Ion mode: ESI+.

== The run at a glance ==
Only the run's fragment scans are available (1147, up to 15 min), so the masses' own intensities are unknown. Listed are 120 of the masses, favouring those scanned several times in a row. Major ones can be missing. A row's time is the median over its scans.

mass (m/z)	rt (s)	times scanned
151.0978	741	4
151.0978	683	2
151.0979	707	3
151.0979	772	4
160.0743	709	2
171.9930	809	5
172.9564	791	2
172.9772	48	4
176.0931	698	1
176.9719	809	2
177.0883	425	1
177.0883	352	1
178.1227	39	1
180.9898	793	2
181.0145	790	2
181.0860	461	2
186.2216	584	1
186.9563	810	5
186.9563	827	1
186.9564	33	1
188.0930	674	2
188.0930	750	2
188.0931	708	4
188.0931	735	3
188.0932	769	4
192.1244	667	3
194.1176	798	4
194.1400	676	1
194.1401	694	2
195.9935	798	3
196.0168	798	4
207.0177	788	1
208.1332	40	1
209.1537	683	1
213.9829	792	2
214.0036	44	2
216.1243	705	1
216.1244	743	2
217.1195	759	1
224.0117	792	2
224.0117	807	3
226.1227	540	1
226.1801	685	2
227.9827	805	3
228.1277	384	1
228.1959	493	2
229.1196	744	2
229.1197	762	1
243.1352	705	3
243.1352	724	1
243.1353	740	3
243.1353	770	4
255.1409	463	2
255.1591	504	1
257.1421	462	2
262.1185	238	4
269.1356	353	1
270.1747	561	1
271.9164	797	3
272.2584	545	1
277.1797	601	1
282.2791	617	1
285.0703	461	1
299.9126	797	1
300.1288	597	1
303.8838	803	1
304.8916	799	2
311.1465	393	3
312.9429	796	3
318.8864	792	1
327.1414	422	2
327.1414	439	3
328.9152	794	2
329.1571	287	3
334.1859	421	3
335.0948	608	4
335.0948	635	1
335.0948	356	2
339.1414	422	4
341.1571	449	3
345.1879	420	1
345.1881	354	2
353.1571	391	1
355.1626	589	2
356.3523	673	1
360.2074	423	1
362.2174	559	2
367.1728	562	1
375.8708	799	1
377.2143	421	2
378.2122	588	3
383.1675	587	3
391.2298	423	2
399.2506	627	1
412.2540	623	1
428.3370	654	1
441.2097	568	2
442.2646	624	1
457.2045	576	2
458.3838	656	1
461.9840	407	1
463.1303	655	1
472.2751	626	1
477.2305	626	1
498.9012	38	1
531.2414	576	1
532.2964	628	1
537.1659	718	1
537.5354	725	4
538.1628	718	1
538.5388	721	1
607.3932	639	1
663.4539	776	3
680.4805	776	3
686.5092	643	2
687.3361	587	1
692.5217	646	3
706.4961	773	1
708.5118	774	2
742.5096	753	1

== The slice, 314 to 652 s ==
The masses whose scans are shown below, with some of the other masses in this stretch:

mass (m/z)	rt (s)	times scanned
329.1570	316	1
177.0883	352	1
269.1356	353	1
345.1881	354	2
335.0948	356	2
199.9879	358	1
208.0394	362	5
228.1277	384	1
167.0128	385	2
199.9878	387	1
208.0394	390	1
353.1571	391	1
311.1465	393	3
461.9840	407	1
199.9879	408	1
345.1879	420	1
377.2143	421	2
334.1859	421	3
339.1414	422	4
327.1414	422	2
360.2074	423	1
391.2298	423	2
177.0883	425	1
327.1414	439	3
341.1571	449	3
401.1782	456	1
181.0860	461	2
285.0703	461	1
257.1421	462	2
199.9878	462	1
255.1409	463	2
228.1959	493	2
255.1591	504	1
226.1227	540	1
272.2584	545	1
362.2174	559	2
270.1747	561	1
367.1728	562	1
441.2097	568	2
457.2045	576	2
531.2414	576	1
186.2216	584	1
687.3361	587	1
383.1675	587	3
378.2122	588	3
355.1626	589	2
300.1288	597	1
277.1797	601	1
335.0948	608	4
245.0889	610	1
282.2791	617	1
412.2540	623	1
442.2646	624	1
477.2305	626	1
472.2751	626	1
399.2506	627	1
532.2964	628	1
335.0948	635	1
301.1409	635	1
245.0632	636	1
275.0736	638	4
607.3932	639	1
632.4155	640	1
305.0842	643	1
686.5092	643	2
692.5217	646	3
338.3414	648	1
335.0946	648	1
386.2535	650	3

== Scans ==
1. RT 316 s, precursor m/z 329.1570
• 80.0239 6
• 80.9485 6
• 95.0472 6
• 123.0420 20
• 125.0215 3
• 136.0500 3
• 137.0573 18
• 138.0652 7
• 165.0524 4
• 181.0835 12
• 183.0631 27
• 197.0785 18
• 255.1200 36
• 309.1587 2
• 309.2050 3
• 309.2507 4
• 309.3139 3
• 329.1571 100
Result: C14H26NaO7+; most likely C14H26O7 as [M+Na]+. No structure assigned.
Assigned peaks:
m/z 329.1571 precursor
m/z 197.0785 C8H14NaO4+
m/z 183.0631 C7H12NaO4+
m/z 181.0835 C8H14NaO3+
m/z 165.0524 C7H10NaO3+
m/z 137.0573 C6H10NaO2+
m/z 125.0215 C4H6NaO3+
m/z 123.0420 C5H8NaO2+
m/z 95.0472 C4H8NaO+

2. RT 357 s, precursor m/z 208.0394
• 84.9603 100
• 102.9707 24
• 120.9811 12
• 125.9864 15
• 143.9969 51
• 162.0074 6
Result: Probably not a sample metabolite as such: calcium adduct ion, CaC7H10N3O2+.

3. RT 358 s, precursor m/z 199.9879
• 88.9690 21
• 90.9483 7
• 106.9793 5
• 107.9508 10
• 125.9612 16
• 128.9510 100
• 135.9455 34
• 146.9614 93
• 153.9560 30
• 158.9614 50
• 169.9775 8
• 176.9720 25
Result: Likely inorganic or metal-containing ion.

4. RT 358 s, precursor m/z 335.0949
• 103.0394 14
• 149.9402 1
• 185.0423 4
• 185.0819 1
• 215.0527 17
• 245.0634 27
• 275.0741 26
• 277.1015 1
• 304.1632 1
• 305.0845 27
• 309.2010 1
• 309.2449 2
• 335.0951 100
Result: C11H20NaO10+; most likely C11H20O10 as [M+Na]+. No structure assigned.
Assigned peaks:
m/z 335.0951 precursor
m/z 305.0845 C10H18NaO9+ (CH2O lost)
m/z 275.0741 C9H16NaO8+ (C2H4O2 lost)
m/z 245.0634 C8H14NaO7+ (C3H6O3 lost)
m/z 215.0527 C7H12NaO6+
m/z 185.0819 C9H13O4+
m/z 185.0423 C6H10NaO5+
m/z 103.0394 C4H7O3+
Possible structures for C11H20O10 [M+Na]+ (probability):
CC(=O)OCOCOCOCOCOCOCOC(C)=O, p=0.17
something else, p=0.83

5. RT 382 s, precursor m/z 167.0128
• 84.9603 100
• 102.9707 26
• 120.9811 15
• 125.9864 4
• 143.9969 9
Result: Likely inorganic or metal-containing ion.

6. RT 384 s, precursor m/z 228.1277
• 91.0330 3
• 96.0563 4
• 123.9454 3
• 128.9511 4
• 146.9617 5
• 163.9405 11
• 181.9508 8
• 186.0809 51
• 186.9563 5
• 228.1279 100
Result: [M+H]+ of C9H17N5S, probably Ametryn, CCNc1nc(NC(C)C)nc(SC)n1. Class: Triazines.
Assigned peaks:
m/z 228.1279 precursor
m/z 186.0809 C6H12N5S+ (C3H6 lost)
m/z 96.0563 C4H6N3+
m/z 91.0330 C2H7N2S+
Possible structures for C9H17N5S [M+H]+ (probability):
Ametryn, CCNc1nc(NC(C)C)nc(SC)n1, p=0.74
something else, p=0.26

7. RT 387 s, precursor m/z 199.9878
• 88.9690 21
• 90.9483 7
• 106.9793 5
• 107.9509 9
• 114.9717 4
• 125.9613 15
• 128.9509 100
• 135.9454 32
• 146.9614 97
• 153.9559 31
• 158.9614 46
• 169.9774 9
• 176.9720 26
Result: Likely inorganic or metal-containing ion.

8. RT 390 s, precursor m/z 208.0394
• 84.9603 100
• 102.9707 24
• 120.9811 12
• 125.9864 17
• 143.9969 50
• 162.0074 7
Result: Probably not a sample metabolite as such: calcium adduct ion, CaC7H10N3O2+.

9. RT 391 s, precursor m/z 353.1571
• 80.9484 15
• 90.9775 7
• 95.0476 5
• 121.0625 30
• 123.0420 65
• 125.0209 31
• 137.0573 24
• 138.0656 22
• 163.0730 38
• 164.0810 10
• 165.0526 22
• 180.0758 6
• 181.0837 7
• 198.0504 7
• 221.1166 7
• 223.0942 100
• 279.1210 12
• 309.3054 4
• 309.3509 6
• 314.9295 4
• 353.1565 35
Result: Ion formula probably C16H26NaO7+.
Assigned peaks:
m/z 353.1565 precursor
m/z 279.1210 C13H20NaO5+ (C3H6O2 lost)
m/z 223.0942 C10H16NaO4+
m/z 221.1166 C11H18NaO3+
m/z 181.0837 C8H14NaO3+
m/z 165.0526 C7H10NaO3+
m/z 163.0730 C8H12NaO2+
m/z 137.0573 C6H10NaO2+
m/z 125.0209 C4H6NaO3+
m/z 123.0420 C5H8NaO2+
m/z 121.0625 C6H10NaO+
m/z 95.0476 C4H8NaO+

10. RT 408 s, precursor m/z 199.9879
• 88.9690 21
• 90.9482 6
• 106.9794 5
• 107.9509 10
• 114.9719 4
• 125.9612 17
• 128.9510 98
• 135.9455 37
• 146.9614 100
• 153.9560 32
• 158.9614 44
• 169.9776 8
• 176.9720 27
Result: Likely inorganic or metal-containing ion.

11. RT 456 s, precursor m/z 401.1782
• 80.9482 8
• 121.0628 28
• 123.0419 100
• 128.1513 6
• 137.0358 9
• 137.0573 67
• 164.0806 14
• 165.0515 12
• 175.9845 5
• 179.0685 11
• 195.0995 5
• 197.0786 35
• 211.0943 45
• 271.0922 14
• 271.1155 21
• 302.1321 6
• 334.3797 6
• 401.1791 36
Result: No confident match or formula.

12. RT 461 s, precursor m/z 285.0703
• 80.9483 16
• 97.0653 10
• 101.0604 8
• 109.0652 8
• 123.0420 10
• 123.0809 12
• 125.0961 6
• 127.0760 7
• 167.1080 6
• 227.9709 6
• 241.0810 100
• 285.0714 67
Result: Neutral losses: CO2 to 241.0810. Fragments with one fitting formula: 101.0604 C5H9O2+, 97.0653 C6H9O+.

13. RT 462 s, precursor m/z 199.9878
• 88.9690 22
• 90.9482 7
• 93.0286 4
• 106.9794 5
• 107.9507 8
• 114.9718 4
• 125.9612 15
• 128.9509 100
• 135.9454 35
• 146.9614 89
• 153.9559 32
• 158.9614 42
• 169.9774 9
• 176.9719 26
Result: Likely inorganic or metal-containing ion.

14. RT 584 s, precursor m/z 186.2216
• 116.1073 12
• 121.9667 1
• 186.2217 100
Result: Ion formula probably C12H28N+.

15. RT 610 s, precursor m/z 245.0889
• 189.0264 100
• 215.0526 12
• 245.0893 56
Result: Ion formula probably C9H17N4S2+.
Assigned peaks:
m/z 245.0893 precursor
m/z 189.0264 C5H9N4S2+ (C4H8 lost)

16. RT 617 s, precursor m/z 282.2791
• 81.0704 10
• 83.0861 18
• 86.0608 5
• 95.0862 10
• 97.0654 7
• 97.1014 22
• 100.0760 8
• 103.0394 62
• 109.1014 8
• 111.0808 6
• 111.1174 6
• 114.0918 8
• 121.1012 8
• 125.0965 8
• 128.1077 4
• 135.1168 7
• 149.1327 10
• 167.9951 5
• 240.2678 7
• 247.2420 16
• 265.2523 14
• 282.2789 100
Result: The ion is C18H36NO+.
Assigned peaks:
m/z 282.2789 precursor
m/z 247.2420 C18H31+ (H2O + NH3 lost)
m/z 149.1327 C11H17+
m/z 135.1168 C10H15+
m/z 128.1077 C7H14NO+
m/z 125.0965 C8H13O+
m/z 121.1012 C9H13+
m/z 114.0918 C6H12NO+
m/z 111.1174 C8H15+
m/z 111.0808 C7H11O+
m/z 109.1014 C8H13+
m/z 100.0760 C5H10NO+
m/z 97.1014 C7H13+
m/z 97.0654 C6H9O+
m/z 95.0862 C7H11+
m/z 86.0608 C4H8NO+
m/z 83.0861 C6H11+
m/z 81.0704 C6H9+

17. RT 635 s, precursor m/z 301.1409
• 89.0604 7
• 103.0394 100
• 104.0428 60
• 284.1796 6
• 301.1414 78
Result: C16H22NaO4+; most likely C16H22O4 as [M+Na]+. No structure assigned. This scan alone may not settle the call.
Assigned peaks:
m/z 301.1414 precursor
m/z 103.0394 C4H7O3+

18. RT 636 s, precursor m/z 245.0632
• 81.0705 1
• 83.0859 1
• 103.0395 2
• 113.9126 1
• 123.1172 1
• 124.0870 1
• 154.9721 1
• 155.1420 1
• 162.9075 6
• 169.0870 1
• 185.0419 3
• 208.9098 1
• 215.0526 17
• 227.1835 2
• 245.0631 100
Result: Neutral losses: CH2O to 215.0526, C2H4O2 to 185.0419. Fragments with one fitting formula: 103.0395 C4H7O3+, 81.0705 C6H9+.

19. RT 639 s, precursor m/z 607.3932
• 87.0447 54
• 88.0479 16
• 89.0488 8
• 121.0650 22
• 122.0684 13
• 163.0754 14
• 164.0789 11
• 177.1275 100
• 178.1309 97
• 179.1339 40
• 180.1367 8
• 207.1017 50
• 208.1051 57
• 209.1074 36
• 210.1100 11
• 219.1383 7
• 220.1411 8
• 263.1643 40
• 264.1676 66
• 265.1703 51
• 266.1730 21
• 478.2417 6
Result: Fragments with one fitting formula: 121.0650 C8H9O+, 87.0447 C4H7O2+.

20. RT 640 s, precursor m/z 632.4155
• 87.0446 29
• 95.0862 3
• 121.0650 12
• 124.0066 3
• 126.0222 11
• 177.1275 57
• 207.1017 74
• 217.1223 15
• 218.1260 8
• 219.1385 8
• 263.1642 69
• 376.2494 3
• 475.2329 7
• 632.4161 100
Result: C36H58NO8+; most likely C36H54O8 as [M+NH4]+. No structure assigned.
Assigned peaks:
m/z 632.4161 precursor
m/z 475.2329 C26H35O8+
m/z 376.2494 C22H34NO4+
m/z 263.1642 C16H23O3+
m/z 219.1385 C14H19O2+
m/z 217.1223 C14H17O2+
m/z 207.1017 C12H15O3+
m/z 177.1275 C12H17O+
m/z 121.0650 C8H9O+
m/z 95.0862 C7H11+
m/z 87.0446 C4H7O2+
Possible structures for C36H54O8 [M+NH4]+ (probability):
Cc1cc(CCC(=O)OCCOCCCCOCCOC(=O)CCc2cc(C)c(O)c(C(C)(C)C)c2)cc(C(C)(C)C)c1O (in silico), p=0.16
something else, p=0.84

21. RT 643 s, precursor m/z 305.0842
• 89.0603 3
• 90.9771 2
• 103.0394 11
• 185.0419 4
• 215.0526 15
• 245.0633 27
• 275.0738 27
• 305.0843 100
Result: Ion formula probably C10H18NaO9+.
Assigned peaks:
m/z 305.0843 precursor
m/z 275.0738 C9H16NaO8+ (CH2O lost)
m/z 245.0633 C8H14NaO7+ (C2H4O2 lost)
m/z 215.0526 C7H12NaO6+ (C3H6O3 lost)
m/z 185.0419 C6H10NaO5+
m/z 103.0394 C4H7O3+
m/z 89.0603 C4H9O2+

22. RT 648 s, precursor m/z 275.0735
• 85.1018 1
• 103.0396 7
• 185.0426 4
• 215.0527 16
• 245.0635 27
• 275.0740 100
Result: Ion formula probably C9H16NaO8+.
Assigned peaks:
m/z 275.0740 precursor
m/z 245.0635 C8H14NaO7+ (CH2O lost)
m/z 215.0527 C7H12NaO6+ (C2H4O2 lost)
m/z 185.0426 C6H10NaO5+ (C3H6O3 lost)
m/z 103.0396 C4H7O3+
m/z 85.1018 C6H13+
Possible structures for C9H16O8 [M+Na]+ (probability):
acetyloxymethoxymethoxymethoxymethoxymethyl acetate, CC(=O)OCOCOCOCOCOC(C)=O, p=0.18
something else, p=0.82

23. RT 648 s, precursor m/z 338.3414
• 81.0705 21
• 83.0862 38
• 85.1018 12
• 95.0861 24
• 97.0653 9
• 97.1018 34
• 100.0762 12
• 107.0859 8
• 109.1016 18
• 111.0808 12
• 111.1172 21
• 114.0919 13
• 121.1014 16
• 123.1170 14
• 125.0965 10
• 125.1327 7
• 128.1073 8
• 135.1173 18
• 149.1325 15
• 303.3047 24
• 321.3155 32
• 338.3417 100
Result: C22H44NO+; most likely C22H43NO as [M+H]+. No structure assigned.
Assigned peaks:
m/z 338.3417 precursor
m/z 321.3155 C22H41O+ (NH3 lost)
m/z 303.3047 C22H39+ (H2O + NH3 lost)
m/z 149.1325 C11H17+
m/z 135.1173 C10H15+
m/z 128.1073 C7H14NO+
m/z 125.1327 C9H17+
m/z 125.0965 C8H13O+
m/z 123.1170 C9H15+
m/z 121.1014 C9H13+
m/z 114.0919 C6H12NO+
m/z 111.1172 C8H15+
m/z 111.0808 C7H11O+
m/z 109.1016 C8H13+
m/z 107.0859 C8H11+
m/z 100.0762 C5H10NO+
m/z 97.1018 C7H13+
m/z 97.0653 C6H9O+
m/z 95.0861 C7H11+
m/z 85.1018 C6H13+
m/z 83.0862 C6H11+
m/z 81.0705 C6H9+

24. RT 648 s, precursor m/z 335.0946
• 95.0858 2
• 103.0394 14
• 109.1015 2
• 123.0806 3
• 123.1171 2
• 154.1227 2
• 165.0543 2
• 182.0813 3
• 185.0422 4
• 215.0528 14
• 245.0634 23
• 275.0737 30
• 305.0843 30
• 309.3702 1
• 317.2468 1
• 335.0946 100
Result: C11H20NaO10+; most likely C11H20O10 as [M+Na]+. No structure assigned.

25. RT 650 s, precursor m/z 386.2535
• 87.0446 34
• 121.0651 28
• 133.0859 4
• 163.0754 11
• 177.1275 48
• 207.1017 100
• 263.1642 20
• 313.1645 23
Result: [M+NH4]+ of C20H32O6, probably Cc1cc(CCC(=O)OCCOCCOCCO)cc(C(C)(C)C)c1O.
Assigned peaks:
m/z 207.1017 C12H15O3+
m/z 177.1275 C12H17O+ from *Cc1cc(C)c(O)c(C(C)(C)C)c1
m/z 163.0754 C10H11O2+
m/z 133.0859 C6H13O3+ from *CCOCCOCCO
m/z 121.0651 C8H9O+
m/z 87.0446 C4H7O2+
Possible structures for C20H32O6 [M+NH4]+ (probability):
Cc1cc(CCC(=O)OCCOCCOCCO)cc(C(C)(C)C)c1O, p=0.80
something else, p=0.20

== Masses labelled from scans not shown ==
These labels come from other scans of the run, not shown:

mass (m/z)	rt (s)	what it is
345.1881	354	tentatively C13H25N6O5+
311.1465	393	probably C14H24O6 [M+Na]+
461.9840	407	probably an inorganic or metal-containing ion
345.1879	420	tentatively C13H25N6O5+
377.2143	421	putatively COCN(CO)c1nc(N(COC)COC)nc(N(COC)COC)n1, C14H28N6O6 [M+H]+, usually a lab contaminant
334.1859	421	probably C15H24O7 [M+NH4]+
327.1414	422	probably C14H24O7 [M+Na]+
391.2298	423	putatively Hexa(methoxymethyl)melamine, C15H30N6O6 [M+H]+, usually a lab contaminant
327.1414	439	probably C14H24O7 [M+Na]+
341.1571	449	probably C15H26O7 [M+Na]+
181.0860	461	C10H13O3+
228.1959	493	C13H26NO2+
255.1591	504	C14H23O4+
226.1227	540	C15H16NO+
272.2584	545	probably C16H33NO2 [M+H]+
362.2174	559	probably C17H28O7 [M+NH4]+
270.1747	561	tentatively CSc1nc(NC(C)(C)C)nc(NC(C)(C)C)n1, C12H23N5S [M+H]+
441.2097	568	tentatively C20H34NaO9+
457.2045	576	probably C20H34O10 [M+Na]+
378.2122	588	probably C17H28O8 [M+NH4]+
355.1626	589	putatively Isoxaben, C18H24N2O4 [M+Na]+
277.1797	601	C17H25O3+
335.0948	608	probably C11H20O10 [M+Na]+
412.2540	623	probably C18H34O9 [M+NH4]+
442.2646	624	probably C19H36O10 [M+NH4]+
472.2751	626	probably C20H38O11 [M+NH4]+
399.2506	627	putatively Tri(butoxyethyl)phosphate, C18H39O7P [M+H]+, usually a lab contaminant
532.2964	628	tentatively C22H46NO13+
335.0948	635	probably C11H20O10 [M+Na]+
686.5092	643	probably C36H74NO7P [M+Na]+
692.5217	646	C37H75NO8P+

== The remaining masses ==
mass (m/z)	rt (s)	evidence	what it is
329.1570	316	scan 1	probably C14H26O7 [M+Na]+
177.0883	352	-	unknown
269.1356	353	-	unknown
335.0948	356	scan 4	probably C11H20O10 [M+Na]+
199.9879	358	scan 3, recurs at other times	probably an inorganic or metal-containing ion (perhaps background, or a peak's tail)
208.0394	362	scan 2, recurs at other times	probably a calcium adduct ion (perhaps background, or a peak's tail)
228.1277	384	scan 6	likely Ametryn, C9H17N5S [M+H]+
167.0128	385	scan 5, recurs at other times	probably an inorganic or metal-containing ion (perhaps background, or a peak's tail)
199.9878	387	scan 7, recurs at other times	probably an inorganic or metal-containing ion (perhaps background, or a peak's tail)
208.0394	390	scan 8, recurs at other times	probably a calcium adduct ion (perhaps background, or a peak's tail)
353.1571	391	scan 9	tentatively C16H26NaO7+
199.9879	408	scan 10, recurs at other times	probably an inorganic or metal-containing ion (perhaps background, or a peak's tail)
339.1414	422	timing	probably [M+Na]+ of the molecule that gives 334.1859 (C15H24O7)
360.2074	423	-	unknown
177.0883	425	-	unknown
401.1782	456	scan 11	unknown
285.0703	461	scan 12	unknown
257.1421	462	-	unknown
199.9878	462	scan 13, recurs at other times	probably an inorganic or metal-containing ion (perhaps background, or a peak's tail)
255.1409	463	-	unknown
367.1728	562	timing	probably [M+Na]+ of the molecule that gives 362.2174 (C17H28O7)
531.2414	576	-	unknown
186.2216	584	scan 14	tentatively C12H28N+
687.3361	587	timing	probably [2M+Na]+ of the molecule that gives 355.1626 (putatively Isoxaben)
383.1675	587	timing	probably [M+Na]+ of the molecule that gives 378.2122 (C17H28O8)
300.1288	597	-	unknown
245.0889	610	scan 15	tentatively C9H17N4S2+
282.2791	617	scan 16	C18H36NO+
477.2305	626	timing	probably [M+Na]+ of the molecule that gives 472.2751 (C20H38O11)
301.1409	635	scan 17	probably C16H22O4 [M+Na]+
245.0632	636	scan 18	unknown
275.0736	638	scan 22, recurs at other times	tentatively C9H16NaO8+ (perhaps background, or a peak's tail)
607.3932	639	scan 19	unknown
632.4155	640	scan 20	probably C36H54O8 [M+NH4]+
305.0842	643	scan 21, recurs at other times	tentatively C10H18NaO9+ (perhaps background, or a peak's tail)
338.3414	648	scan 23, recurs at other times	probably C22H43NO [M+H]+ (perhaps background, or a peak's tail)
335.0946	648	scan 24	probably C11H20O10 [M+Na]+
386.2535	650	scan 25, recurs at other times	likely Cc1cc(CCC(=O)OCCOCCOCCO)cc(C(C)(C)C)c1O, C20H32O6 [M+NH4]+, usually a lab contaminant (perhaps background, or a peak's tail)

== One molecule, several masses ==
- At 421 s, 2 masses probably come from one molecule, C15H24O7: 334.1859 [M+NH4]+ and 339.1414 [M+Na]+.
- At 559 s, 2 masses probably come from one molecule, C17H28O7: 362.2174 [M+NH4]+ and 367.1728 [M+Na]+.
- At 588 s, 2 masses probably come from one molecule, C17H28O8: 378.2122 [M+NH4]+ and 383.1675 [M+Na]+.
- At 589 s, 2 masses probably come from one molecule, putatively Isoxaben (C18H24N2O4): 355.1626 [M+Na]+ and 687.3361 [2M+Na]+.
- At 626 s, 2 masses probably come from one molecule, C20H38O11: 472.2751 [M+NH4]+ and 477.2305 [M+Na]+.